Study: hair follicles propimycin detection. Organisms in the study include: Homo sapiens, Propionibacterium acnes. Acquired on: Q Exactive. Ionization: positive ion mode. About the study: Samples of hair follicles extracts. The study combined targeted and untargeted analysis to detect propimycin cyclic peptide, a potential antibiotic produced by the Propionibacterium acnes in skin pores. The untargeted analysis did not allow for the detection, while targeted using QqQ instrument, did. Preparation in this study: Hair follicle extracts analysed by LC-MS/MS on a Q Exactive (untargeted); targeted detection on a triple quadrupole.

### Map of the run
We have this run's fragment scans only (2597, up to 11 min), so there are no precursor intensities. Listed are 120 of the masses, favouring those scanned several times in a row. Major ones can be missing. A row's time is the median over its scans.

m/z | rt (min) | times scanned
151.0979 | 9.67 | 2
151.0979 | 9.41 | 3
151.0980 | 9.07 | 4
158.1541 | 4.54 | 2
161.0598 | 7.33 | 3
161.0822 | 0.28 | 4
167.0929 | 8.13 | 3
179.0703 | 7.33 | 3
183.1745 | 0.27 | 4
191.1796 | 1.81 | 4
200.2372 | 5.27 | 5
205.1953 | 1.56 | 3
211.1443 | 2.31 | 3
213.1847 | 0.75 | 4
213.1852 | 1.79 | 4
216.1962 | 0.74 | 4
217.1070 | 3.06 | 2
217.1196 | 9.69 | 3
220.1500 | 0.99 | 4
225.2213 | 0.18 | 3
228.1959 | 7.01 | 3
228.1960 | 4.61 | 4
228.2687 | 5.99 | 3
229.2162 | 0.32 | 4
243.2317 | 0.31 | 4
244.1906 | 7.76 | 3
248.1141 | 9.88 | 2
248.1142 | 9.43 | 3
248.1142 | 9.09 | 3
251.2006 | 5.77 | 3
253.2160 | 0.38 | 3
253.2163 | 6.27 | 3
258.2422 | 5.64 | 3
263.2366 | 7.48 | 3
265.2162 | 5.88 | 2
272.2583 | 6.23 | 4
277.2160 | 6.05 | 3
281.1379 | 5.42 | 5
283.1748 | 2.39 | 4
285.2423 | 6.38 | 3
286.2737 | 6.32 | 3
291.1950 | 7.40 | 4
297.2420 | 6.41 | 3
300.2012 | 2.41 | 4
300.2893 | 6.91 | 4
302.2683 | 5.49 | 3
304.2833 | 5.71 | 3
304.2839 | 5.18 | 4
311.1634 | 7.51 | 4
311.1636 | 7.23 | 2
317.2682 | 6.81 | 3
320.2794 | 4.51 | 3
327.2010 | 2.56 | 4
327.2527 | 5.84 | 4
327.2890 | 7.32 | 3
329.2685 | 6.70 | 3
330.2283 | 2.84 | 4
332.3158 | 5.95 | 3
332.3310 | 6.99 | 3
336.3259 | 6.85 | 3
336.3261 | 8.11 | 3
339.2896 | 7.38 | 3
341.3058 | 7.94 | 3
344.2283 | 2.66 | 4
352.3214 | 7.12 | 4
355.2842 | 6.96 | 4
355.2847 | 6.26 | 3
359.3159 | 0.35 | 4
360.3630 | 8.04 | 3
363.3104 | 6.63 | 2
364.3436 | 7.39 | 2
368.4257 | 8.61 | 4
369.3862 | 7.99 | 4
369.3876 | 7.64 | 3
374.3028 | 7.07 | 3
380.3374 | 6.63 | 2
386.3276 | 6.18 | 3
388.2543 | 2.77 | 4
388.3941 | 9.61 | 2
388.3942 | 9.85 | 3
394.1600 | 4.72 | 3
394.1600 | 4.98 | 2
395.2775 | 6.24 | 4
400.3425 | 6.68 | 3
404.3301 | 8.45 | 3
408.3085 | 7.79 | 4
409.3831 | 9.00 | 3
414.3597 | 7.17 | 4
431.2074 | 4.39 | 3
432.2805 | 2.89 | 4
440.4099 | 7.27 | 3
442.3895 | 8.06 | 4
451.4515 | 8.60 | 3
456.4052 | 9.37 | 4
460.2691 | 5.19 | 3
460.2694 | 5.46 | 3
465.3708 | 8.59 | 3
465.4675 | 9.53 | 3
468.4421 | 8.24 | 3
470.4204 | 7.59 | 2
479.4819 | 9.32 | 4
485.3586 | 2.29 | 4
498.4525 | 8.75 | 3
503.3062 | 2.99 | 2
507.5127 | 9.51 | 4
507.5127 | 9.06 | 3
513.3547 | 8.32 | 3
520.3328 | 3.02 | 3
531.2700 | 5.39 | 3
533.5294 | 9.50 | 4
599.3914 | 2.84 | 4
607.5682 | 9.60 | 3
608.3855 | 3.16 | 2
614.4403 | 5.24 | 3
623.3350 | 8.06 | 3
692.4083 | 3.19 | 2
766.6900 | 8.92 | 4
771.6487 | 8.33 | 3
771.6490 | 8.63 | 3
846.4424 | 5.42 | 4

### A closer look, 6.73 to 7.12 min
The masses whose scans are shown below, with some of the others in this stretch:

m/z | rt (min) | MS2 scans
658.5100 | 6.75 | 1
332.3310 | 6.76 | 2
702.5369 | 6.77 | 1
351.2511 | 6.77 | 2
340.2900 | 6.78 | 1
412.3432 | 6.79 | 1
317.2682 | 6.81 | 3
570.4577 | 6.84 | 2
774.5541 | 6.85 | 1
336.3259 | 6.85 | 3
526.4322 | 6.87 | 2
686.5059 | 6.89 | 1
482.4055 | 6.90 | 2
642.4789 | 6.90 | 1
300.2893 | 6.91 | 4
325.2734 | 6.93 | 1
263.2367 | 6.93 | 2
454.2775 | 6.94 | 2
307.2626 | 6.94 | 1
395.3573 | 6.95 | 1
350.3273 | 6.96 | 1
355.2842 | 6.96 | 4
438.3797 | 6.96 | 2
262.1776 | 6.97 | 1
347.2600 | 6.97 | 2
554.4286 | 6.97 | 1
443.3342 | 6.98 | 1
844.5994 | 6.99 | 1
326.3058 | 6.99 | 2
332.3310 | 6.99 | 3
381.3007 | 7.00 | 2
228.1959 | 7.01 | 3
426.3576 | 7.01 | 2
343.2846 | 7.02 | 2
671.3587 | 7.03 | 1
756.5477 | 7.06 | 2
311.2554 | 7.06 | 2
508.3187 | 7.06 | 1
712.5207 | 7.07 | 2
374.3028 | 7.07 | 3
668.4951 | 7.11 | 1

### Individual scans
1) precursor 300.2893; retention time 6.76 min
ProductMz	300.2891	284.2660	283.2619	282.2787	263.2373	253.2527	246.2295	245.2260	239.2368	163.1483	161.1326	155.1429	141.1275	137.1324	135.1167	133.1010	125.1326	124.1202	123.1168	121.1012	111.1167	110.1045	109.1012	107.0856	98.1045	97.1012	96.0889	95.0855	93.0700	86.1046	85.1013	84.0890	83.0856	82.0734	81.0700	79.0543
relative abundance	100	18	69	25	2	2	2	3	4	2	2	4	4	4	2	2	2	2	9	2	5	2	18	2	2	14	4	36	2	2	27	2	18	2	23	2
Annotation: The ion is C18H38NO2+. Class: Organonitrogen compounds.
Peak assignments:
  81.0700 = C6H9+
  83.0856 = C6H11+
  85.1013 = C6H13+
  95.0855 = C7H11+
  97.1012 = C7H13+
  109.1012 = C8H13+
  111.1167 = C8H15+
  137.1324 = C10H17+
  141.1275 = C9H17O+
  155.1429 = C10H19O+
  239.2368 = C16H31O+ loss of C2H7NO
  282.2787 = C18H36NO+ loss of H2O
  283.2619 = C18H35O2+ loss of NH3
  300.2891 = C18H38NO2+ precursor

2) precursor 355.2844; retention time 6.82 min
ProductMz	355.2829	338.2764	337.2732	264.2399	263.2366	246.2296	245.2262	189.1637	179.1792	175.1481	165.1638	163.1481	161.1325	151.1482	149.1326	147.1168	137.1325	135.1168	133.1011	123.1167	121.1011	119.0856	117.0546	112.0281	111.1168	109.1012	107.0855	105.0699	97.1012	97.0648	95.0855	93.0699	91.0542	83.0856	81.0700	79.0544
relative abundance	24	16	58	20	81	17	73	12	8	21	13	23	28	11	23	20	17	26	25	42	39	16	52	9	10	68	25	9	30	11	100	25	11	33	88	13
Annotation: Ion C21H39O4+, likely [M+H]+ of C21H38O4; structure open.
Peak assignments:
  79.0544 = C6H7+
  81.0700 = C6H9+
  83.0856 = C6H11+
  91.0542 = C7H7+
  93.0699 = C7H9+
  95.0855 = C7H11+
  97.0648 = C6H9O+
  97.1012 = C7H13+
  105.0699 = C8H9+
  107.0855 = C8H11+
  109.1012 = C8H13+
  111.1168 = C8H15+
  117.0546 = C5H9O3+
  119.0856 = C9H11+
  133.1011 = C10H13+
  137.1325 = C10H17+
  147.1168 = C11H15+
  149.1326 = C11H17+
  151.1482 = C11H19+
  161.1325 = C12H17+
  163.1481 = C12H19+
  165.1638 = C12H21+
  175.1481 = C13H19+
  179.1792 = C13H23+
  189.1637 = C14H21+
  245.2262 = C18H29+
  263.2366 = C18H31O+ loss of C3H8O3
  337.2732 = C21H37O3+ loss of H2O
  355.2829 = C21H39O4+ precursor

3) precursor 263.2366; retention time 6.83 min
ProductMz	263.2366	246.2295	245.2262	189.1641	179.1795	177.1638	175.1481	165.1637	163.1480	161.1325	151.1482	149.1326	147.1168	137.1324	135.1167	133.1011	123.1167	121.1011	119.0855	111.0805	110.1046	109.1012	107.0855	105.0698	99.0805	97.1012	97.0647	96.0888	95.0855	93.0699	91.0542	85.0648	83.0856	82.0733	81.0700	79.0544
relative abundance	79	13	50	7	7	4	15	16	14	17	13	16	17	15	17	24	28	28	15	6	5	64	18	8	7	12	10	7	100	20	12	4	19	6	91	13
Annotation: The ion is C18H31O+. Class: Fatty Acyls.
Peak assignments:
  79.0544 = C6H7+
  81.0700 = C6H9+
  83.0856 = C6H11+
  85.0648 = C5H9O+
  91.0542 = C7H7+
  93.0699 = C7H9+
  95.0855 = C7H11+
  97.0647 = C6H9O+
  97.1012 = C7H13+
  99.0805 = C6H11O+
  105.0698 = C8H9+
  107.0855 = C8H11+
  109.1012 = C8H13+
  111.0805 = C7H11O+
  119.0855 = C9H11+
  133.1011 = C10H13+
  137.1324 = C10H17+
  147.1168 = C11H15+
  149.1326 = C11H17+
  151.1482 = C11H19+
  161.1325 = C12H17+
  163.1480 = C12H19+
  165.1637 = C12H21+ loss of C6H10O
  175.1481 = C13H19+ loss of C5H12O
  177.1638 = C13H21+ loss of C5H10O
  179.1795 = C13H23+ loss of C5H8O
  189.1641 = C14H21+ loss of C4H10O
  245.2262 = C18H29+ loss of H2O
  263.2366 = C18H31O+ precursor

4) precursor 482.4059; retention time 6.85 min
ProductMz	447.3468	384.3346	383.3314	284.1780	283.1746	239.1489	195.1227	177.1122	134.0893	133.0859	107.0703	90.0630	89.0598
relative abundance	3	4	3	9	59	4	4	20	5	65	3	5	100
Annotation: Ion C25H56NO7+, likely [M+NH4]+ of C25H52O7; structure open. Class: Organooxygen compounds.
Structure candidates for C25H52O7 [M+NH4]+, most likely first:
  CCCCCCCCCCCCCOCCOCCOCCOCCOCCOCCO: 27%
  CCCCCCCCCCCC(C)OCCOCCOCCOCCOCCOCCO (in silico): 8%
  none of these: 65%
Peak assignments:
  195.1227 = C8H19O5+
  283.1746 = C12H27O7+

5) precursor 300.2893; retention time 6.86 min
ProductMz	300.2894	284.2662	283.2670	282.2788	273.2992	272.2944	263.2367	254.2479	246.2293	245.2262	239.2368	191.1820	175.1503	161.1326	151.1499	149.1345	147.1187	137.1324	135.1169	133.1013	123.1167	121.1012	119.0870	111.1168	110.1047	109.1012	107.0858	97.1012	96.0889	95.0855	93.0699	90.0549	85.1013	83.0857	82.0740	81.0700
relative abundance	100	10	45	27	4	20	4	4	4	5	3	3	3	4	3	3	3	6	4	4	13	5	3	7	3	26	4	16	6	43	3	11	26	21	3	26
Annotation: The ion is C18H38NO2+. Class: Organonitrogen compounds.
Peak assignments:
  81.0700 = C6H9+
  83.0857 = C6H11+
  85.1013 = C6H13+
  90.0549 = C3H8NO2+
  93.0699 = C7H9+
  95.0855 = C7H11+
  97.1012 = C7H13+
  107.0858 = C8H11+
  109.1012 = C8H13+
  111.1168 = C8H15+
  133.1013 = C10H13+
  137.1324 = C10H17+
  161.1326 = C12H17+
  239.2368 = C16H31O+ loss of C2H7NO
  254.2479 = C16H32NO+ loss of C2H6O
  272.2944 = C17H38NO+ loss of CO
  282.2788 = C18H36NO+ loss of H2O
  300.2894 = C18H38NO2+ precursor

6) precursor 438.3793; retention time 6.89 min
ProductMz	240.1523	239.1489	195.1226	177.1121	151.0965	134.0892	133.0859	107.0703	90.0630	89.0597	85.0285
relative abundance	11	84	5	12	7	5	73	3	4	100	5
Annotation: Ion C23H52NO6+, likely [M+NH4]+ of C23H48O6; structure open. Class: Organooxygen compounds.
Structure candidates for C23H48O6 [M+NH4]+, most likely first:
  2-[2-[2-[2-(2-tridecoxyethoxy)ethoxy]ethoxy]ethoxy]ethanol, CCCCCCCCCCCCCOCCOCCOCCOCCOCCO: 13%
  CCCCCCCCCCCC(C)OCCOCCOCCOCCOCCO (in silico): 8%
  CCCCCCCC(CCCCC)OCCOCCOCCOCCOCCO: 3%
  none of these: 76%
Peak assignments:
  85.0285 = C4H5O2+
  151.0965 = C6H15O4+
  195.1226 = C8H19O5+
  239.1489 = C10H23O6+

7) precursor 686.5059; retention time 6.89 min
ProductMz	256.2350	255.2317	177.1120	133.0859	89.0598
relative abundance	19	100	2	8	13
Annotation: [M+NH4]+ of C34H68O12; a weak lead is CCCCCCCCCCCCCC(=O)OCCOCCOCCOCCOCCOCCOCCOCCOCCOCCO or something close to it. Class: Fatty Acyls.
Peak assignments:
  89.0598 = C4H9O2+
  133.0859 = C6H13O3+
  255.2317 = C16H31O2+

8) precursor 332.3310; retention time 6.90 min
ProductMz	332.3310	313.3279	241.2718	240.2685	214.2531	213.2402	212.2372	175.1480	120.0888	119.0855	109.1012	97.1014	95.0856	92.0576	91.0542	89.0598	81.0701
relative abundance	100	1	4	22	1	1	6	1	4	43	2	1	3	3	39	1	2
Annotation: The ion is C23H42N+. Class: Benzene and substituted derivatives.
Peak assignments:
  81.0701 = C6H9+
  91.0542 = C7H7+
  95.0856 = C7H11+
  119.0855 = C9H11+
  212.2372 = C14H30N+
  240.2685 = C16H34N+ loss of C7H8
  332.3310 = C23H42N+ precursor

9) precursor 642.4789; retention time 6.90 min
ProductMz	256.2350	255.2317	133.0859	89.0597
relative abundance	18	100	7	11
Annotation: [M+NH4]+ of C32H64O11; a weak lead is CCCCCCCCCCCCCC(=O)OCCOCCOCCOCCOCCOCCOCCOCCOCCO or something close to it. Class: Fatty Acyls.
Peak assignments:
  89.0597 = C4H9O2+
  133.0859 = C6H13O3+
  255.2317 = C16H31O2+

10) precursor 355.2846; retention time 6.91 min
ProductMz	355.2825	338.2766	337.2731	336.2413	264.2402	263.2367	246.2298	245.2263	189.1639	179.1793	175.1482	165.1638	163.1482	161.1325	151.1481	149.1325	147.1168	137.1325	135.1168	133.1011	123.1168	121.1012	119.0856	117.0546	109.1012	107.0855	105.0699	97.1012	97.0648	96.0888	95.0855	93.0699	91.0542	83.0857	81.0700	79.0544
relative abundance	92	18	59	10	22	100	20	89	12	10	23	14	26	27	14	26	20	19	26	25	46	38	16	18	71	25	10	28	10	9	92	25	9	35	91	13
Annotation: Ion C21H39O4+, likely [M+H]+ of C21H38O4; structure open.
Peak assignments:
  79.0544 = C6H7+
  81.0700 = C6H9+
  83.0857 = C6H11+
  91.0542 = C7H7+
  93.0699 = C7H9+
  95.0855 = C7H11+
  97.0648 = C6H9O+
  97.1012 = C7H13+
  105.0699 = C8H9+
  107.0855 = C8H11+
  109.1012 = C8H13+
  117.0546 = C5H9O3+
  119.0856 = C9H11+
  133.1011 = C10H13+
  137.1325 = C10H17+
  147.1168 = C11H15+
  149.1325 = C11H17+
  151.1481 = C11H19+
  161.1325 = C12H17+
  163.1482 = C12H19+
  165.1638 = C12H21+
  175.1482 = C13H19+
  179.1793 = C13H23+
  189.1639 = C14H21+
  245.2263 = C18H29+
  263.2367 = C18H31O+ loss of C3H8O3
  337.2731 = C21H37O3+ loss of H2O
  355.2825 = C21H39O4+ precursor

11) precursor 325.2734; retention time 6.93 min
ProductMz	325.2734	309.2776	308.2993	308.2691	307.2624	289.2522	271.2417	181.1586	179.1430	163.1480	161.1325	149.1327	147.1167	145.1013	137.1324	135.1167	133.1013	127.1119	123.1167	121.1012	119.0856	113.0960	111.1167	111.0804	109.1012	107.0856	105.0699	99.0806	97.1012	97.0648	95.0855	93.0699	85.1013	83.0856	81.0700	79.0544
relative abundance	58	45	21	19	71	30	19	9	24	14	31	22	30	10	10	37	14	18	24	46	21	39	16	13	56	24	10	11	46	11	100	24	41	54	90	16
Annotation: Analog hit: FA 20:2 | [M+H]+ | delta +15.9949 | +O. Ion C20H37O3+, neutral C20H36O3. The link is tentative.
Peak assignments:
  79.0544 = C6H7+
  81.0700 = C6H9+
  83.0856 = C6H11+
  85.1013 = C6H13+
  93.0699 = C7H9+
  95.0855 = C7H11+
  97.0648 = C6H9O+
  97.1012 = C7H13+
  99.0806 = C6H11O+
  105.0699 = C8H9+
  107.0856 = C8H11+
  109.1012 = C8H13+
  111.0804 = C7H11O+
  111.1167 = C8H15+
  113.0960 = C7H13O+
  119.0856 = C9H11+
  127.1119 = C8H15O+
  133.1013 = C10H13+
  137.1324 = C10H17+
  147.1167 = C11H15+
  149.1327 = C11H17+
  161.1325 = C12H17+
  163.1480 = C12H19+
  179.1430 = C12H19O+
  289.2522 = C20H33O+ loss of 2 H2O
  307.2624 = C20H35O2+ loss of H2O
  325.2734 = C20H37O3+ precursor

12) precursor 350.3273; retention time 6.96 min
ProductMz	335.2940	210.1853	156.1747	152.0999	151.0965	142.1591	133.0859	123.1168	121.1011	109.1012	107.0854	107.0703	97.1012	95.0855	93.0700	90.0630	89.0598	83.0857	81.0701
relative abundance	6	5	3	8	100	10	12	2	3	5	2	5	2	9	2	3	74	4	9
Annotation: [M+NH4]+ of C19H40O4; a weak lead is 2-[2-(2-tridecoxyethoxy)ethoxy]ethanol, CCCCCCCCCCCCCOCCOCCOCCO or something close to it. Class: Organooxygen compounds.
Peak assignments:
  81.0701 = C6H9+
  95.0855 = C7H11+
  107.0703 = C4H11O3+
  109.1012 = C8H13+
  151.0965 = C6H15O4+

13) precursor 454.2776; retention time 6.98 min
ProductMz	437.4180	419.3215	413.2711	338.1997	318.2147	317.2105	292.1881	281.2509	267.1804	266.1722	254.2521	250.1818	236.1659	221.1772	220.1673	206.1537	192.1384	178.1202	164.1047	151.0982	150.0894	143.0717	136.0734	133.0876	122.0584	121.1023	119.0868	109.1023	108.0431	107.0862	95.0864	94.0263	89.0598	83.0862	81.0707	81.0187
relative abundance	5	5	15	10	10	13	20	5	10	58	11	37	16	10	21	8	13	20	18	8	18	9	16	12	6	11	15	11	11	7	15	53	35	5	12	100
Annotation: Best ion formula, uncertain: C22H41NNaO7+.
Peak assignments:
  81.0707 = C6H9+
  83.0862 = C6H11+
  89.0598 = C4H9O2+
  94.0263 = C3H5NNaO+
  95.0864 = C7H11+
  107.0862 = C8H11+
  122.0584 = C5H9NNaO+
  136.0734 = C6H11NNaO+
  150.0894 = C7H13NNaO+
  164.1047 = C8H15NNaO+
  178.1202 = C9H17NNaO+
  192.1384 = C12H18NO+
  206.1537 = C13H20NO+
  220.1673 = C12H23NNaO+
  236.1659 = C14H22NO2+
  250.1818 = C15H24NO2+
  266.1722 = C13H25NNaO3+
  267.1804 = C12H27O6+
  292.1881 = C15H27NNaO3+

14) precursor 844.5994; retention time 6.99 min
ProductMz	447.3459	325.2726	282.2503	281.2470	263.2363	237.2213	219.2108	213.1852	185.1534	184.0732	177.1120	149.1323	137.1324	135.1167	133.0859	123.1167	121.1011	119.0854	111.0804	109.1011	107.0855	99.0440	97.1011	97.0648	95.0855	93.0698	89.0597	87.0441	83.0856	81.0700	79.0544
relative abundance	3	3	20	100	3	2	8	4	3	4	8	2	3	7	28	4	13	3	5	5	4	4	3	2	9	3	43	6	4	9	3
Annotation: Best ion formula, uncertain: C42H86NO15+.
Structure candidates for C42H82O15 [M+NH4]+, most likely first:
  CCCCCCC=CCCCCCCCC(=O)OCCOCCOCCOCCOCCOCCOCCOCCOCCOCCOCCOCCOCCO (in silico): 13%
  none of these: 87%
Peak assignments:
  81.0700 = C6H9+
  83.0856 = C6H11+
  87.0441 = C4H7O2+
  89.0597 = C4H9O2+
  95.0855 = C7H11+
  109.1011 = C8H13+
  111.0804 = C7H11O+
  133.0859 = C6H13O3+
  177.1120 = C8H17O4+
  219.2108 = C16H27+
  281.2470 = C18H33O2+

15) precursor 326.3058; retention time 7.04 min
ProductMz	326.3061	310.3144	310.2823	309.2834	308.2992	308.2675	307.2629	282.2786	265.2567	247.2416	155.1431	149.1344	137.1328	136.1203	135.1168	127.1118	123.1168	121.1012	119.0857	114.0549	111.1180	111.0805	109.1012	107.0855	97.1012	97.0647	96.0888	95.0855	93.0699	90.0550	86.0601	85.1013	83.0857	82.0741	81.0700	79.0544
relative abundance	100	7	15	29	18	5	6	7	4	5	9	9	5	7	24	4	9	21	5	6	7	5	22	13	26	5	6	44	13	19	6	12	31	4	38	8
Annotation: Tentatively the lipid NAE 18:1 (C20H39NO2, [M+H]+).
Peak assignments:
  79.0544 = C6H7+
  81.0700 = C6H9+
  83.0857 = C6H11+
  85.1013 = C6H13+
  86.0601 = C4H8NO+
  90.0550 = C3H8NO2+
  93.0699 = C7H9+
  95.0855 = C7H11+
  97.0647 = C6H9O+
  97.1012 = C7H13+
  107.0855 = C8H11+
  109.1012 = C8H13+
  111.0805 = C7H11O+
  114.0549 = C5H8NO2+
  119.0857 = C9H11+
  127.1118 = C8H15O+
  137.1328 = C10H17+
  155.1431 = C10H19O+
  247.2416 = C18H31+
  282.2786 = C18H36NO+ loss of C2H4O
  326.3061 = C20H40NO2+ precursor

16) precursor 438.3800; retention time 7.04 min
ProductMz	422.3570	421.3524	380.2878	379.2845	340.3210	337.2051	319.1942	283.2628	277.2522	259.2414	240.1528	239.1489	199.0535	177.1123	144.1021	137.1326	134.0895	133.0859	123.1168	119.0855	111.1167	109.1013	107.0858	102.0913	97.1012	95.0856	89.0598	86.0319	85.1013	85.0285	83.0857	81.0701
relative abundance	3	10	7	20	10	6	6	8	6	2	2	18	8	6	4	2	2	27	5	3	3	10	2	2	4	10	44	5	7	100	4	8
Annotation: [M+NH4]+ of C23H48O6; a weak lead is 2-[2-[2-[2-(2-tridecoxyethoxy)ethoxy]ethoxy]ethoxy]ethanol, CCCCCCCCCCCCCOCCOCCOCCOCCOCCO or something close to it.
Structure candidates for C23H48O6 [M+NH4]+, most likely first:
  2-[2-[2-[2-(2-tridecoxyethoxy)ethoxy]ethoxy]ethoxy]ethanol, CCCCCCCCCCCCCOCCOCCOCCOCCOCCO: 28%
  CCCCCCCCCCCC(C)OCCOCCOCCOCCOCCO (in silico): 3%
  none of these: 69%
Peak assignments:
  81.0701 = C6H9+
  83.0857 = C6H11+
  85.0285 = C4H5O2+
  85.1013 = C6H13+
  95.0856 = C7H11+
  97.1012 = C7H13+
  109.1013 = C8H13+
  239.1489 = C10H23O6+
  340.3210 = C21H42NO2+
  421.3524 = C23H49O6+ loss of NH3

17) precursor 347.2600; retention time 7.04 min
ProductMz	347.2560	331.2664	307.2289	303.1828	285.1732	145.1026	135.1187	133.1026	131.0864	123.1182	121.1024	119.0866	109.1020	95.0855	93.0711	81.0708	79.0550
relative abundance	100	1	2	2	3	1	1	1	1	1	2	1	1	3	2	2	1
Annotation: The ion is C22H35O3+. This scan alone may not settle the call.

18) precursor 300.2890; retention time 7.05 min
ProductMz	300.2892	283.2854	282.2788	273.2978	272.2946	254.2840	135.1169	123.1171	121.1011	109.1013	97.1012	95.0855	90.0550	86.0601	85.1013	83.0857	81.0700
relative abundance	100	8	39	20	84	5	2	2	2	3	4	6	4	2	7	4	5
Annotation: Ion C18H38NO2+, likely [M+H]+ of C18H37NO2; structure open.
Peak assignments:
  81.0700 = C6H9+
  83.0857 = C6H11+
  85.1013 = C6H13+
  90.0550 = C3H8NO2+
  95.0855 = C7H11+
  97.1012 = C7H13+
  109.1013 = C8H13+
  254.2840 = C17H36N+ loss of CH2O2
  272.2946 = C17H38NO+ loss of CO
  282.2788 = C18H36NO+ loss of H2O
  300.2892 = C18H38NO2+ precursor

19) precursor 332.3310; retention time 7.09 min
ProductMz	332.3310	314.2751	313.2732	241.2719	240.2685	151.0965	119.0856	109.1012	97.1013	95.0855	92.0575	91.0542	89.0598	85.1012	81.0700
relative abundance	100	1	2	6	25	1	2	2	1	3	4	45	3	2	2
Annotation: Benzyl-dimethyl-tetradecylammonium, CCCCCCCCCCCCCC[N+](C)(C)Cc1ccccc1 or a close isomer (C23H42N, [M]+). Class: Benzene and substituted derivatives.
Peak assignments:
  81.0700 = C6H9+
  91.0542 = C7H7+
  95.0855 = C7H11+
  119.0856 = C9H11+
  240.2685 = C16H34N+ loss of C7H8
  332.3310 = C23H42N+ precursor

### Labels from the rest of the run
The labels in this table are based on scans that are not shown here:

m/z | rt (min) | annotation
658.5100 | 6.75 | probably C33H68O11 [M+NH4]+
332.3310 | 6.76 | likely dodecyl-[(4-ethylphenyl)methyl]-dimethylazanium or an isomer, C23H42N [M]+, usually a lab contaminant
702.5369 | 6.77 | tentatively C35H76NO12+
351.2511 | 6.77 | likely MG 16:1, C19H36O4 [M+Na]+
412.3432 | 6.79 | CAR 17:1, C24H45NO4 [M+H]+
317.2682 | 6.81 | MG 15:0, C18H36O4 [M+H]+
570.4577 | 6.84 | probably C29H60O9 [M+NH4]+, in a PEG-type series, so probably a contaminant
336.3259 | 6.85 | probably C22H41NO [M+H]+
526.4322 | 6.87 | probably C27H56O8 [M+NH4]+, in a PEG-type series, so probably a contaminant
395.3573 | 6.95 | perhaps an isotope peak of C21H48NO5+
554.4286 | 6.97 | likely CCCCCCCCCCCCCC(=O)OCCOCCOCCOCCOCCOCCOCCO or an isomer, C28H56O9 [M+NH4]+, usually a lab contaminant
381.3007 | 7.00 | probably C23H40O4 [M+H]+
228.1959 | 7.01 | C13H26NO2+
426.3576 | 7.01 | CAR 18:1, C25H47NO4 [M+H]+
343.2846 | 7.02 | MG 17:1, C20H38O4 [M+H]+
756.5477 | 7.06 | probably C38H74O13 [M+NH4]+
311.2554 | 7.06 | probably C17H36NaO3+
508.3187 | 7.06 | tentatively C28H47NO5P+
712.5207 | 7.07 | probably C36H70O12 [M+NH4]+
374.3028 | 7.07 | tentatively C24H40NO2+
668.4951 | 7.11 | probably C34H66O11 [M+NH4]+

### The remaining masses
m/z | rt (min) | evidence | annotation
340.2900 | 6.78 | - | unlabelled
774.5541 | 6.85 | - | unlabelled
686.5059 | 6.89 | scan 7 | tentatively CCCCCCCCCCCCCC(=O)OCCOCCOCCOCCOCCOCCOCCOCCOCCOCCO or an isomer, C34H68O12 [M+NH4]+, usually a lab contaminant
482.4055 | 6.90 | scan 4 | probably C25H52O7 [M+NH4]+, in a PEG-type series, so probably a contaminant
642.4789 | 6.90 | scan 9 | tentatively CCCCCCCCCCCCCC(=O)OCCOCCOCCOCCOCCOCCOCCOCCOCCO or an isomer, C32H64O11 [M+NH4]+, usually a lab contaminant
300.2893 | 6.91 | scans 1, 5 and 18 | probably C18H37NO2 [M+H]+
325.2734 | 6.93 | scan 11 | probably C20H36O3 [M+H]+
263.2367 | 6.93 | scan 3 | C18H31O+
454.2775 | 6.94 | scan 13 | tentatively C22H41NNaO7+
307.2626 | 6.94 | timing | probably [M+H-H2O]+ of the molecule that gives 325.2734 (C20H36O3)
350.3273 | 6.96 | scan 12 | tentatively 2-[2-(2-tridecoxyethoxy)ethoxy]ethanol or an isomer, C19H40O4 [M+NH4]+, usually a lab contaminant
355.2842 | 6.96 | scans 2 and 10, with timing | probably C21H38O4 [M+H]+, though it may just be [M+Na]+ of the molecule that gives 350.3273 (tentatively 2-[2-(2-tridecoxyethoxy)ethoxy]ethanol or an isomer), usually a lab contaminant
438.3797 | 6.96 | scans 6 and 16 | tentatively 2-[2-[2-[2-(2-tridecoxyethoxy)ethoxy]ethoxy]ethoxy]ethanol or an isomer, C23H48O6 [M+NH4]+, usually a lab contaminant
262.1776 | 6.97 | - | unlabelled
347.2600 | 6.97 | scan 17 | probably C22H35O3+
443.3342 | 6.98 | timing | probably [M+Na]+ of the molecule that gives 438.3797 (C23H48O6), usually a lab contaminant
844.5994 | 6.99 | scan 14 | tentatively C42H86NO15+
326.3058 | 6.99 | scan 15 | tentatively NAE 18:1, C20H39NO2 [M+H]+
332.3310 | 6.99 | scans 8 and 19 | Benzyl-dimethyl-tetradecylammonium or an isomer, C23H42N [M]+, usually a lab contaminant
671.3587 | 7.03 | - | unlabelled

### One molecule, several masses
- At 6.93 min, 2 masses probably come from one molecule, C20H36O3: 325.2734 [M+H]+ and 307.2626 [M+H-H2O]+.
- At 6.96 min, 2 masses probably come from one molecule, tentatively 2-[2-[2-[2-(2-tridecoxyethoxy)ethoxy]ethoxy]ethoxy]ethanol or an isomer (C23H48O6), usually a lab contaminant: 438.3797 [M+NH4]+ and 443.3342 [M+Na]+.